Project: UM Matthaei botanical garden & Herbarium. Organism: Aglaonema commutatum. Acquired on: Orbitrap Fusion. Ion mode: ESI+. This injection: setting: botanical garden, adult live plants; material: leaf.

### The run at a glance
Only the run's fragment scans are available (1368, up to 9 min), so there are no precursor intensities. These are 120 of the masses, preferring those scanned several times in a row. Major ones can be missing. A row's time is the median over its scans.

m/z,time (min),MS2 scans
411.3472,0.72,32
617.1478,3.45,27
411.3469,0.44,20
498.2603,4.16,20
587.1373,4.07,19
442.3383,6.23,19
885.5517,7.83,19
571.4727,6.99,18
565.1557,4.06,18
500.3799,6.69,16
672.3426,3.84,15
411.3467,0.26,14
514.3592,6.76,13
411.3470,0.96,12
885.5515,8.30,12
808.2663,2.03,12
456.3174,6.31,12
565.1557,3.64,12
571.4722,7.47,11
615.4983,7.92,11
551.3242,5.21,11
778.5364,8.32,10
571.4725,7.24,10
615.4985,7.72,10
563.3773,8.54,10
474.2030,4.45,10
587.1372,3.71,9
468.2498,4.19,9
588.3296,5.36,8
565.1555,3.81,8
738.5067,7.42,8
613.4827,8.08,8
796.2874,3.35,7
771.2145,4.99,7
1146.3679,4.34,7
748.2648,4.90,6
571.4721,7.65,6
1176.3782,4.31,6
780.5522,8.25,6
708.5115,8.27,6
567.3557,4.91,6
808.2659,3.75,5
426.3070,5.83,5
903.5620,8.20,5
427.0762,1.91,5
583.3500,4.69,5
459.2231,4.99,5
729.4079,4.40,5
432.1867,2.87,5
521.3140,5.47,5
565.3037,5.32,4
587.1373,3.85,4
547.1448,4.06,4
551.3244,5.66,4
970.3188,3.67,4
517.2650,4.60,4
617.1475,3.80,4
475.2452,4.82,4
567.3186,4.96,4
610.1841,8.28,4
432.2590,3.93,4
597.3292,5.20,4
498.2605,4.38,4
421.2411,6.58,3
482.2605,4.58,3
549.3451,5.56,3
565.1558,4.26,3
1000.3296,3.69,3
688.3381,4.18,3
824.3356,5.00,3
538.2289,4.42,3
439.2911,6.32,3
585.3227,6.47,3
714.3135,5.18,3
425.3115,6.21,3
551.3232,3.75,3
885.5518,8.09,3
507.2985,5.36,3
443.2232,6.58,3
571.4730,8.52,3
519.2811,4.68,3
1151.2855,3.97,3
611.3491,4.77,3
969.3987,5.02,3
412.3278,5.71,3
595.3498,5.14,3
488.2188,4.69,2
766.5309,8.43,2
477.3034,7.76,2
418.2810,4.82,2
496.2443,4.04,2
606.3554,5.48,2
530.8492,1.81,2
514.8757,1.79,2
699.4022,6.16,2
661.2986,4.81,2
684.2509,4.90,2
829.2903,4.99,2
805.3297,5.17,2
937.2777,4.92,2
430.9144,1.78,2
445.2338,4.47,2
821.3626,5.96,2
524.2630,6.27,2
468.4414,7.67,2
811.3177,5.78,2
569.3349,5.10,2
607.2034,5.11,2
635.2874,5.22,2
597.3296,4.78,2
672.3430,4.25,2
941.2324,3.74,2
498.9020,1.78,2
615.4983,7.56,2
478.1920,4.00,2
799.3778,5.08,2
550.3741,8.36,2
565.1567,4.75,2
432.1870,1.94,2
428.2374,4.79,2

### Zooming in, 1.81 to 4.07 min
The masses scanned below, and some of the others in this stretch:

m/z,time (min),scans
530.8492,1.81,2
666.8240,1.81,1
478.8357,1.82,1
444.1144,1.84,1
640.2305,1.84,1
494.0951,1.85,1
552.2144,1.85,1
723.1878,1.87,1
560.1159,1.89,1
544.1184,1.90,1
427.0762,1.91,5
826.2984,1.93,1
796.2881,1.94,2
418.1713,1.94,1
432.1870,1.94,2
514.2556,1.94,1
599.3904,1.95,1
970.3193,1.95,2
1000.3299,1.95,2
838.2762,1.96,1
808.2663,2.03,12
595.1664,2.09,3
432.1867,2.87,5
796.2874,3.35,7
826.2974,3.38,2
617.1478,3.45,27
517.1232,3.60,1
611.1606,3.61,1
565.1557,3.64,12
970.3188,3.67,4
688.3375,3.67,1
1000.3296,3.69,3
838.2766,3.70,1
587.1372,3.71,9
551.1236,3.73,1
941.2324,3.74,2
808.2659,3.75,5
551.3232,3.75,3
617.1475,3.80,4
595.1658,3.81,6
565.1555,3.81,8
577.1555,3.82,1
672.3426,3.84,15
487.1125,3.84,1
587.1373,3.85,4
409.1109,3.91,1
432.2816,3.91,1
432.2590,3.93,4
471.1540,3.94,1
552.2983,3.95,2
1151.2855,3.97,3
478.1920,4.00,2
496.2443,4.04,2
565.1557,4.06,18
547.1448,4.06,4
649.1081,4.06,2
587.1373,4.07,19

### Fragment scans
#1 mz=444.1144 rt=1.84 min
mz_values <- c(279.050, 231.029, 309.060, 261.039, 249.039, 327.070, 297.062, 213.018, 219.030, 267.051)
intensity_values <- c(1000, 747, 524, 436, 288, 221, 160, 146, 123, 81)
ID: Ion C18H22NO12+; neutral C18H18O12, RDBE 10; structure open.
Peak assignments:
219.030: C11H7O5+
231.029: C12H7O5+
249.039: C12H9O6+
261.039: C13H9O6+
267.051: C12H11O7+
279.050: C13H11O7+
297.062: C13H13O8+
309.060: C14H13O8+
327.070: C14H15O9+

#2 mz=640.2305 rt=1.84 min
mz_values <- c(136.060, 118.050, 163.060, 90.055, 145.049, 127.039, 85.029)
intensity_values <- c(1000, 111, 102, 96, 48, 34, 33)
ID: Ranked ion formulas (unconfirmed): C22H42NO20+, score 0.89. Assuming C22H42NO20+: assigned product ions: 163.060 C6H11O5+, 145.049 C6H9O4+, 136.060 C4H10NO4+, 118.050 C4H8NO3+, 90.055 C3H8NO2+.

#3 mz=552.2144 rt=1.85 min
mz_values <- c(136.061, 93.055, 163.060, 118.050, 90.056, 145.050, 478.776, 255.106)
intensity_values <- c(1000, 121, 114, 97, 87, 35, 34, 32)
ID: Ranked ion formulas (unconfirmed): C19H38NO17+, score 0.61. Assuming C19H38NO17+: peaks explained: 163.060 C6H11O5+, 93.055 C3H9O3+.

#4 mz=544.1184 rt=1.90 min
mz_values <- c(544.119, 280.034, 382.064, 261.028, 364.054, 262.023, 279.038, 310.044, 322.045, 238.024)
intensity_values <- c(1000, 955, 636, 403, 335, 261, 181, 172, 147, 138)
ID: Ranked ion formulas (unconfirmed): C17H27N3O15P+, score 0.39. Mass differences fit C6H10O5 to 382.064, C6H12O6 to 364.054.

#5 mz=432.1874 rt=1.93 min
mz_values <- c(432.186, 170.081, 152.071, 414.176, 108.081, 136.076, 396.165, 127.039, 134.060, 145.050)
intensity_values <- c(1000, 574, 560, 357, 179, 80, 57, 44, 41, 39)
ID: Composition C19H30NO10+; not identified further.
Peak assignments:
108.081: C7H10N+
127.039: C6H7O3+
134.060: C8H8NO+
136.076: C8H10NO+
145.050: C6H9O4+
152.071: C8H10NO2+
170.081: C8H12NO3+
396.165: C19H26NO8+ loss of 2 H2O
414.176: C19H28NO9+ loss of H2O
432.186: precursor

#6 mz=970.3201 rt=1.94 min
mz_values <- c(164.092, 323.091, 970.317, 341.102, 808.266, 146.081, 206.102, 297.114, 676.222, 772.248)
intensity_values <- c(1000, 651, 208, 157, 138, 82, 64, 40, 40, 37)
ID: Mass differences fit C6H10O5 to 808.266. By mass alone: 146.081 C6H12NO3+.

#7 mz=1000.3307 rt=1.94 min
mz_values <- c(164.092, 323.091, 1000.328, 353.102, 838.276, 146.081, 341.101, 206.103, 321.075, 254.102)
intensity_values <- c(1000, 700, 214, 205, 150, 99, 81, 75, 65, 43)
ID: Mass differences fit C6H10O5 to 838.276. By mass alone: 146.081 C6H12NO3+.

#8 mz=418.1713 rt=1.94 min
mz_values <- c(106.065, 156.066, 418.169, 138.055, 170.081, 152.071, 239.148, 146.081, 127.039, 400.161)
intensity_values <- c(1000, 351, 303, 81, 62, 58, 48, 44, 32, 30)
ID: Ion formula probably C18H28NO10+.
Peak assignments:
106.065: C7H8N+
138.055: C7H8NO2+
146.081: C6H12NO3+
152.071: C8H10NO2+
156.066: C7H10NO3+
170.081: C8H12NO3+
239.148: C10H23O6+
418.169: precursor

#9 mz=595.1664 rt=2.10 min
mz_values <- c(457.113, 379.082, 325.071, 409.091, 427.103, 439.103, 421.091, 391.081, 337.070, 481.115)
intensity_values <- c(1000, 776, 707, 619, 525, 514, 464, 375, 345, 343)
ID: [M+H]+, C27H30O15, O=c1cc(-c2ccc(O)cc2)oc2c(C3OC(CO)C(O)C(O)C3O)c(O)c(C3OC(CO)C(O)C(O)C3O)c(O)c12, Vicenin 2 [level 2].
Peak assignments:
325.071: C18H13O6+
337.070: C19H13O6+
427.103: C22H19O9+
457.113: C23H21O10+
481.115: C25H21O10+

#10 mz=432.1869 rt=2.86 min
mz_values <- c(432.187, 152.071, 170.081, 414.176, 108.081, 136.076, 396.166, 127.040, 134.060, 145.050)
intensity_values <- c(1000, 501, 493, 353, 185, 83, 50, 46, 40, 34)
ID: Composition C19H30NO10+; not identified further.
Peak assignments:
108.081: C7H10N+
127.040: C6H7O3+
134.060: C8H8NO+
136.076: C8H10NO+
145.050: C6H9O4+
152.071: C8H10NO2+
170.081: C8H12NO3+
396.166: C19H26NO8+ loss of 2 H2O
414.176: C19H28NO9+ loss of H2O
432.187: precursor

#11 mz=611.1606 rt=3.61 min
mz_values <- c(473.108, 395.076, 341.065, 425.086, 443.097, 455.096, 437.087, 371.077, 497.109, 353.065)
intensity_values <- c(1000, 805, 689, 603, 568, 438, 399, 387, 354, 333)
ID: Composition C27H31O16+; not identified further.
Peak assignments:
341.065: C18H13O7+
353.065: C19H13O7+
371.077: C19H15O8+
443.097: C22H19O10+
473.108: C23H21O11+
497.109: C25H21O11+

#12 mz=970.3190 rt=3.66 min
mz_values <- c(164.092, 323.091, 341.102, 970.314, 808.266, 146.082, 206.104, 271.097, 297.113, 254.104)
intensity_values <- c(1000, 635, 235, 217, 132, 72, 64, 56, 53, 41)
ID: Mass differences fit C6H10O5 to 808.266. By mass alone: 146.082 C6H12NO3+.

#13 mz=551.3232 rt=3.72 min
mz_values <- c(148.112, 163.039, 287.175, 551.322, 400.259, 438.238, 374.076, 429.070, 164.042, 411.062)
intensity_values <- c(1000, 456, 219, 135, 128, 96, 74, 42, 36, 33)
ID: Likely formula C31H42N4O5 ([M+H]+, ion C31H43N4O5+). Class: Carboxylic acids and derivatives.
Peak assignments:
148.112: C10H14N+
163.039: C9H7O3+
287.175: C17H23N2O2+
400.259: C23H34N3O3+
438.238: C25H32N3O4+
551.322: precursor
Chance of each structure for C31H42N4O5 [M+H]+:
4% CCC(C)C1NC(=O)C(NC(=O)C(Cc2ccccc2)N(C)C)C(C(C)C)Oc2ccc(c(O)c2)C=CNC1=O (in silico)
4% CC(C)CC1NC(=O)C(NC(=O)C(Cc2ccccc2)N(C)C)C(C(C)C)Oc2ccc(cc2O)C=CNC1=O (in silico)
3% CCC(C)C1NC(=O)C(NC(=O)C(Cc2ccccc2)N(C)C)C(C(C)C)Oc2ccc(cc2O)C=CNC1=O (in silico)
89% not listed

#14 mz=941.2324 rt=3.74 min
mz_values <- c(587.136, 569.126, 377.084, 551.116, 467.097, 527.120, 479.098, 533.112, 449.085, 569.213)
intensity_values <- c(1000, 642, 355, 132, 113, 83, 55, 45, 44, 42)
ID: Likely formula C42H46O23 ([M+Na]+, ion C42H46NaO23+). Class: Flavonoids.
Peak assignments:
377.084: C16H18NaO9+
479.098: C25H19O10+
569.213: C32H34NaO8+
587.136: C26H28NaO14+

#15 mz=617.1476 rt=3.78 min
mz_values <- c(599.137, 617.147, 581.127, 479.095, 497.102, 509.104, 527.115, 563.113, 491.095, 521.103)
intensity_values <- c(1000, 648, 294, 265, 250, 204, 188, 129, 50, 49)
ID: Likely Vicenin 2, O=c1cc(-c2ccc(O)cc2)oc2c(C3OC(CO)C(O)C(O)C3O)c(O)c(C3OC(CO)C(O)C(O)C3O)c(O)c12 (C27H30O15, [M+Na]+).
Peak assignments:
479.095: C23H20NaO10+
509.104: C24H22NaO11+
527.115: C24H24NaO12+ loss of C3H6O3
599.137: C27H28NaO14+ loss of H2O
617.147: precursor
Chance of each structure for C27H30O15 [M+Na]+:
83% Vicenin 2, O=c1cc(-c2ccc(O)cc2)oc2c(C3OC(CO)C(O)C(O)C3O)c(O)c(C3OC(CO)C(O)C(O)C3O)c(O)c12
4% O=c1c(-c2ccc(O)cc2)coc2c(C3OC(CO)C(O)C(O)C3O)c(O)c(C3OC(CO)C(O)C(O)C3O)c(O)c12
13% not listed

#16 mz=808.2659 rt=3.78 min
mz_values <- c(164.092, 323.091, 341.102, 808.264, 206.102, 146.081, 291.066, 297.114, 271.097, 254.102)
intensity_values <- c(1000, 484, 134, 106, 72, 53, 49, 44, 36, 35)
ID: Ion formula probably C35H47NNaO19+. This ion alone may not settle the call.
Peak assignments:
146.081: C6H12NO3+
164.092: C6H14NO4+
206.102: C8H16NO5+
291.066: C18H11O4+
808.264: precursor

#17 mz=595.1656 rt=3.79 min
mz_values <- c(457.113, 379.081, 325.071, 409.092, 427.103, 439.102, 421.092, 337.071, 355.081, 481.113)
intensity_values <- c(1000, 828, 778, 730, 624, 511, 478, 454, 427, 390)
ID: Neutral formula C27H30O15 ([M+H]+); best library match Vicenin 2, SMILES O=c1cc(-c2ccc(O)cc2)oc2c(C3OC(CO)C(O)C(O)C3O)c(O)c(C3OC(CO)C(O)C(O)C3O)c(O)c12.
Peak assignments:
325.071: C18H13O6+
337.071: C19H13O6+
355.081: C19H15O7+
427.103: C22H19O9+
457.113: C23H21O10+
481.113: C25H21O10+

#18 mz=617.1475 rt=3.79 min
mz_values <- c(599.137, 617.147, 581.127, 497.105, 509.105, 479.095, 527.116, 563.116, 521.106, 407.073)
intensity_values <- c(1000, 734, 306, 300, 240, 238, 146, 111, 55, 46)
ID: Likely Vicenin 2, O=c1cc(-c2ccc(O)cc2)oc2c(C3OC(CO)C(O)C(O)C3O)c(O)c(C3OC(CO)C(O)C(O)C3O)c(O)c12 (C27H30O15, [M+Na]+).
Peak assignments:
407.073: C20H16NaO8+
509.105: C24H22NaO11+
599.137: C27H28NaO14+ loss of H2O
617.147: precursor
Chance of each structure for C27H30O15 [M+Na]+:
83% Vicenin 2, O=c1cc(-c2ccc(O)cc2)oc2c(C3OC(CO)C(O)C(O)C3O)c(O)c(C3OC(CO)C(O)C(O)C3O)c(O)c12
4% O=c1c(-c2ccc(O)cc2)coc2c(C3OC(CO)C(O)C(O)C3O)c(O)c(C3OC(CO)C(O)C(O)C3O)c(O)c12
13% not listed

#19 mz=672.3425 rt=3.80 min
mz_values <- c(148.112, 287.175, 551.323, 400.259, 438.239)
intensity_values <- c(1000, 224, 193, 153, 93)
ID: Ion formula probably C34H50N5O7S+.
Peak assignments:
148.112: C10H14N+
287.175: C17H23N2O2+
551.323: C31H43N4O5+

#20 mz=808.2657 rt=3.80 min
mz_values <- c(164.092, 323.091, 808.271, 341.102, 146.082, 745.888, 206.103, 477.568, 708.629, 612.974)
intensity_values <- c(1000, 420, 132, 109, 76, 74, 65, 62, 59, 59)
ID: Ion formula probably C35H47NNaO19+. This ion alone may not settle the call.
Peak assignments:
146.082: C6H12NO3+
164.092: C6H14NO4+
206.103: C8H16NO5+
341.102: C19H17O6+
808.271: precursor

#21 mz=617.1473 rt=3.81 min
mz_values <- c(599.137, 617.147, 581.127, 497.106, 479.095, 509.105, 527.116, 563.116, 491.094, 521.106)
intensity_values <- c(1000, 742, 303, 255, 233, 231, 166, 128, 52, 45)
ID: Likely Vicenin 2, O=c1cc(-c2ccc(O)cc2)oc2c(C3OC(CO)C(O)C(O)C3O)c(O)c(C3OC(CO)C(O)C(O)C3O)c(O)c12 (C27H30O15, [M+Na]+).
Peak assignments:
479.095: C23H20NaO10+
509.105: C24H22NaO11+
599.137: C27H28NaO14+ loss of H2O
617.147: precursor
Chance of each structure for C27H30O15 [M+Na]+:
83% Vicenin 2, O=c1cc(-c2ccc(O)cc2)oc2c(C3OC(CO)C(O)C(O)C3O)c(O)c(C3OC(CO)C(O)C(O)C3O)c(O)c12
4% O=c1c(-c2ccc(O)cc2)coc2c(C3OC(CO)C(O)C(O)C3O)c(O)c(C3OC(CO)C(O)C(O)C3O)c(O)c12
13% not listed

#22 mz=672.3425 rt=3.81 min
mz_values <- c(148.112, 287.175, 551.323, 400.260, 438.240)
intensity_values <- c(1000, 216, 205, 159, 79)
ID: Ion formula probably C34H50N5O7S+. Class: Carboxylic acids and derivatives.
Peak assignments:
148.112: C10H14N+
287.175: C17H23N2O2+
551.323: C31H43N4O5+

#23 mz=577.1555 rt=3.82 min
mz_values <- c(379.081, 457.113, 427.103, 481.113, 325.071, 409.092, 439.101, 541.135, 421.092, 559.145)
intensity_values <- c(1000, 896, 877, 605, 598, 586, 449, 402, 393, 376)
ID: Composition C27H29O14+; not identified further.
Peak assignments:
325.071: C18H13O6+
379.081: C21H15O7+
409.092: C22H17O8+
427.103: C22H19O9+
439.101: C23H19O9+
457.113: C23H21O10+
481.113: C25H21O10+
541.135: C27H25O12+ loss of 2 H2O
559.145: C27H27O13+ loss of H2O
Chance of each structure for C27H30O15 [M+H-H2O]+:
20% Vicenin 2, O=c1cc(-c2ccc(O)cc2)oc2c(C3OC(CO)C(O)C(O)C3O)c(O)c(C3OC(CO)C(O)C(O)C3O)c(O)c12
6% O=c1c(-c2ccc(O)cc2)coc2c(C3OC(CO)C(O)C(O)C3O)c(O)c(C3OC(CO)C(O)C(O)C3O)c(O)c12
74% not listed

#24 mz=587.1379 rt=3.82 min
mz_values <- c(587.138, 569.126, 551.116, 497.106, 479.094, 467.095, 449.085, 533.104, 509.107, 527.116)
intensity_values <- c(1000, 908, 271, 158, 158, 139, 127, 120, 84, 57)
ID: Tentatively Schaftoside, O=c1cc(-c2ccc(O)cc2)oc2c(C3OCC(O)C(O)C3O)c(O)c(C3OC(CO)C(O)C(O)C3O)c(O)c12 (C26H28O14, [M+Na]+).
Peak assignments:
467.095: C22H20NaO10+
479.094: C23H20NaO10+
527.116: C24H24NaO12+ loss of C2H4O2
569.126: C26H26NaO13+ loss of H2O
587.138: precursor
Chance of each structure for C26H28O14 [M+Na]+:
61% Schaftoside, O=c1cc(-c2ccc(O)cc2)oc2c(C3OCC(O)C(O)C3O)c(O)c(C3OC(CO)C(O)C(O)C3O)c(O)c12
11% Isoschaftoside, O=c1cc(-c2ccc(O)cc2)oc2c(C3OC(CO)C(O)C(O)C3O)c(O)c(C3OCC(O)C(O)C3O)c(O)c12
3% COc1ccc(-c2cc(=O)c3c(O)c(C4OCC(O)C(O)C4O)c(O)c(C4OCC(O)C(O)C4O)c3o2)cc1O
25% not listed

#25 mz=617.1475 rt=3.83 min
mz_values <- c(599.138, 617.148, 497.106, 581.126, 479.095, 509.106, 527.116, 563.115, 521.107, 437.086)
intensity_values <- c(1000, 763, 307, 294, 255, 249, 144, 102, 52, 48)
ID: Likely Vicenin 2, O=c1cc(-c2ccc(O)cc2)oc2c(C3OC(CO)C(O)C(O)C3O)c(O)c(C3OC(CO)C(O)C(O)C3O)c(O)c12 (C27H30O15, [M+Na]+).
Peak assignments:
437.086: C21H18NaO9+
599.138: C27H28NaO14+ loss of H2O
617.148: precursor
Chance of each structure for C27H30O15 [M+Na]+:
83% Vicenin 2, O=c1cc(-c2ccc(O)cc2)oc2c(C3OC(CO)C(O)C(O)C3O)c(O)c(C3OC(CO)C(O)C(O)C3O)c(O)c12
4% O=c1c(-c2ccc(O)cc2)coc2c(C3OC(CO)C(O)C(O)C3O)c(O)c(C3OC(CO)C(O)C(O)C3O)c(O)c12
13% not listed

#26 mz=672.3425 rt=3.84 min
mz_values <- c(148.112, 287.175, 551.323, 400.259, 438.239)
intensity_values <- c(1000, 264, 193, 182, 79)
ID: Ion formula probably C34H50N5O7S+.
Peak assignments:
148.112: C10H14N+
287.175: C17H23N2O2+
551.323: C31H43N4O5+

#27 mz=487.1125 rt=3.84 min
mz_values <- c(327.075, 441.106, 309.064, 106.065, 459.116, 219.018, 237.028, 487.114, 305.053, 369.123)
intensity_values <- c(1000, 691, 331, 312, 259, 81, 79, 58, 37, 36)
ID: Ranked ion formulas (unconfirmed): C20H24ClN2O10+, score 0.20. Mass differences fit CO to 459.116, CH2O2 to 441.106. By mass alone: 106.065 C7H8N+.

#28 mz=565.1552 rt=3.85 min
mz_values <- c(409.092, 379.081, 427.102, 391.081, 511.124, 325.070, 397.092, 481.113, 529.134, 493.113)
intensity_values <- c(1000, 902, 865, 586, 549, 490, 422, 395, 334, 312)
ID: Appears at about the same time as scan 24, and together they fit one molecule, C26H28O14, as [M+Na]+ there and [M+H]+ here. The ion is then C26H29O14+.
Peak assignments:
325.070: C18H13O6+
397.092: C21H17O8+
427.102: C22H19O9+
481.113: C25H21O10+
493.113: C26H21O10+
511.124: C26H23O11+ loss of 3 H2O
529.134: C26H25O12+ loss of 2 H2O

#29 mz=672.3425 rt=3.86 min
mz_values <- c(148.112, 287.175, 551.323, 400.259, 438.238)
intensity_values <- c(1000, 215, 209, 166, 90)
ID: Ion formula probably C34H50N5O7S+.
Peak assignments:
148.112: C10H14N+
287.175: C17H23N2O2+
551.323: C31H43N4O5+

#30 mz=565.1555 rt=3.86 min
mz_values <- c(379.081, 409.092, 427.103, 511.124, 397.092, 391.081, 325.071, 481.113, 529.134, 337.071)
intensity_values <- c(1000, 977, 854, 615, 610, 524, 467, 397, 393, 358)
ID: Elutes with scan 24, and the two masses fit one molecule, C26H28O14, as [M+Na]+ there and [M+H]+ here. So this ion is probably C26H29O14+.
Peak assignments:
325.071: C18H13O6+
337.071: C19H13O6+
397.092: C21H17O8+
427.103: C22H19O9+
481.113: C25H21O10+
511.124: C26H23O11+ loss of 3 H2O
529.134: C26H25O12+ loss of 2 H2O

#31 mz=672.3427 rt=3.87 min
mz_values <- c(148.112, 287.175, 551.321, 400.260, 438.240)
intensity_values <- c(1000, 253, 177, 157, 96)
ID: Ion formula probably C34H50N5O7S+.
Peak assignments:
148.112: C10H14N+
287.175: C17H23N2O2+
551.321: C31H43N4O5+

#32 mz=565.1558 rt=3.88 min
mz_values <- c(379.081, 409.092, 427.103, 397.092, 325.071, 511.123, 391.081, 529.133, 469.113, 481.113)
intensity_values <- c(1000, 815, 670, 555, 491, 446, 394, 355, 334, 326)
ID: Elutes with scan 24, and the two masses fit one molecule, C26H28O14, as [M+Na]+ there and [M+H]+ here. So this ion is probably C26H29O14+.
Peak assignments:
325.071: C18H13O6+
397.092: C21H17O8+
427.103: C22H19O9+
469.113: C24H21O10+
481.113: C25H21O10+
511.123: C26H23O11+ loss of 3 H2O
529.133: C26H25O12+ loss of 2 H2O

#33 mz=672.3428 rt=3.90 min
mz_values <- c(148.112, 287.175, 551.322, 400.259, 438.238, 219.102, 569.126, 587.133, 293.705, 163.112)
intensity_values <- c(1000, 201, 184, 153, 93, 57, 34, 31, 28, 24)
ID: Ion formula probably C34H50N5O7S+.
Peak assignments:
148.112: C10H14N+
219.102: C13H15O3+
287.175: C17H23N2O2+
551.322: C31H43N4O5+

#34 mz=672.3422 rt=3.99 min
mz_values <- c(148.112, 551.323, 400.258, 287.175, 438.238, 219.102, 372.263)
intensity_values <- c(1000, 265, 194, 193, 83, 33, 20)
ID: Ion formula probably C34H50N5O7S+.
Peak assignments:
148.112: C10H14N+
287.175: C17H23N2O2+
551.323: C31H43N4O5+

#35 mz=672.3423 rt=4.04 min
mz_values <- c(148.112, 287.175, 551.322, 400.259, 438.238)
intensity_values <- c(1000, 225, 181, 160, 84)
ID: Ion formula probably C34H50N5O7S+.
Peak assignments:
148.112: C10H14N+
287.175: C17H23N2O2+
551.322: C31H43N4O5+

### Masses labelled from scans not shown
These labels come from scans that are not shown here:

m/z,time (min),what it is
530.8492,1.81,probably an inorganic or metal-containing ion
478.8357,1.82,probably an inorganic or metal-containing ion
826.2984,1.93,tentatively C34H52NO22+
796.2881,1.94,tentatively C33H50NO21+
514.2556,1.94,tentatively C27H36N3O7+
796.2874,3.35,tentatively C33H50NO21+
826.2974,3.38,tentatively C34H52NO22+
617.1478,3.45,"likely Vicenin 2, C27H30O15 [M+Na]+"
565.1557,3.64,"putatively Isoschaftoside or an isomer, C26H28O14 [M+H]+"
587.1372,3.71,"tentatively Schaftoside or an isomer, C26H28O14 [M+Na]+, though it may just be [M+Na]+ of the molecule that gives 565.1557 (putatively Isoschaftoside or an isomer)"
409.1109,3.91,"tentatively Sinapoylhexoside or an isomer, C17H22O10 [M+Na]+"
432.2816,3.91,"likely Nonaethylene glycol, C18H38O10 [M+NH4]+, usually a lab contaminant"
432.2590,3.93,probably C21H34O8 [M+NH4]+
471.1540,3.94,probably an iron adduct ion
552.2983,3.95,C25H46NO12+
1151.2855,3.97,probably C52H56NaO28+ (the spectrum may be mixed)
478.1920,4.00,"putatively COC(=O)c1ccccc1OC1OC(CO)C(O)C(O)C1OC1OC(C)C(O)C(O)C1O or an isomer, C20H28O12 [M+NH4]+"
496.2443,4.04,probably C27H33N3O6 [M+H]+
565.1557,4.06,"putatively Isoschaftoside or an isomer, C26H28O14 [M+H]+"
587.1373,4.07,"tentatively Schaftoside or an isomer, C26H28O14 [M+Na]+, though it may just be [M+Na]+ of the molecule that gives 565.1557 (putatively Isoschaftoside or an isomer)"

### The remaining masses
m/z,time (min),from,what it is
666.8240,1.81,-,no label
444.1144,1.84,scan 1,C18H22NO12+
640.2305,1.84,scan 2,no label
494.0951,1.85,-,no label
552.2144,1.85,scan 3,no label
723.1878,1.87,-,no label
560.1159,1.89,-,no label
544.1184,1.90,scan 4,no label
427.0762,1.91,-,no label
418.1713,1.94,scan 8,tentatively C18H28NO10+
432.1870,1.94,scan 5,C19H30NO10+
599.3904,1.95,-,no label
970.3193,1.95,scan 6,no label
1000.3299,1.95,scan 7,no label
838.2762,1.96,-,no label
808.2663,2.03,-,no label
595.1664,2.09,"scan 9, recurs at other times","putatively Vicenin 2, C27H30O15 [M+H]+ (perhaps background, or a peak's tail)"
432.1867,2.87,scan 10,C19H30NO10+
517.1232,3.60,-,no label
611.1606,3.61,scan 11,C27H31O16+
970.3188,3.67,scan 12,no label
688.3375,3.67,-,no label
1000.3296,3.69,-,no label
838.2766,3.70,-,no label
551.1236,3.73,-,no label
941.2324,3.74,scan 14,probably C42H46O23 [M+Na]+
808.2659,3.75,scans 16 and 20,tentatively C35H47NNaO19+
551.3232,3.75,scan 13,probably C31H42N4O5 [M+H]+
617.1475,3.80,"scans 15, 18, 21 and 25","likely Vicenin 2, C27H30O15 [M+Na]+"
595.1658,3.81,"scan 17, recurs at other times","putatively Vicenin 2, C27H30O15 [M+H]+ (perhaps background, or a peak's tail)"
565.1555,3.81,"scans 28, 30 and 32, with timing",probably [M+H]+ of the molecule that gives 587.1373 (tentatively Schaftoside)
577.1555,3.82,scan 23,C27H29O14+
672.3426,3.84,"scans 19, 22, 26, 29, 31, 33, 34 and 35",tentatively C34H50N5O7S+
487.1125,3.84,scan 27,no label
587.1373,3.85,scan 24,"tentatively Schaftoside, C26H28O14 [M+Na]+"
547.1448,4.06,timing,probably [M+H-H2O]+ of the molecule that gives 565.1557 (putatively Isoschaftoside or an isomer)
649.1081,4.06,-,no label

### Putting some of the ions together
- At 3.85 min, 2 masses probably come from one molecule, tentatively Schaftoside (C26H28O14): 587.1373 [M+Na]+ and 565.1555 [M+H]+.
- At 4.06 min, 2 masses probably come from one molecule, putatively Isoschaftoside or an isomer (C26H28O14): 565.1557 [M+H]+ and 547.1448 [M+H-H2O]+.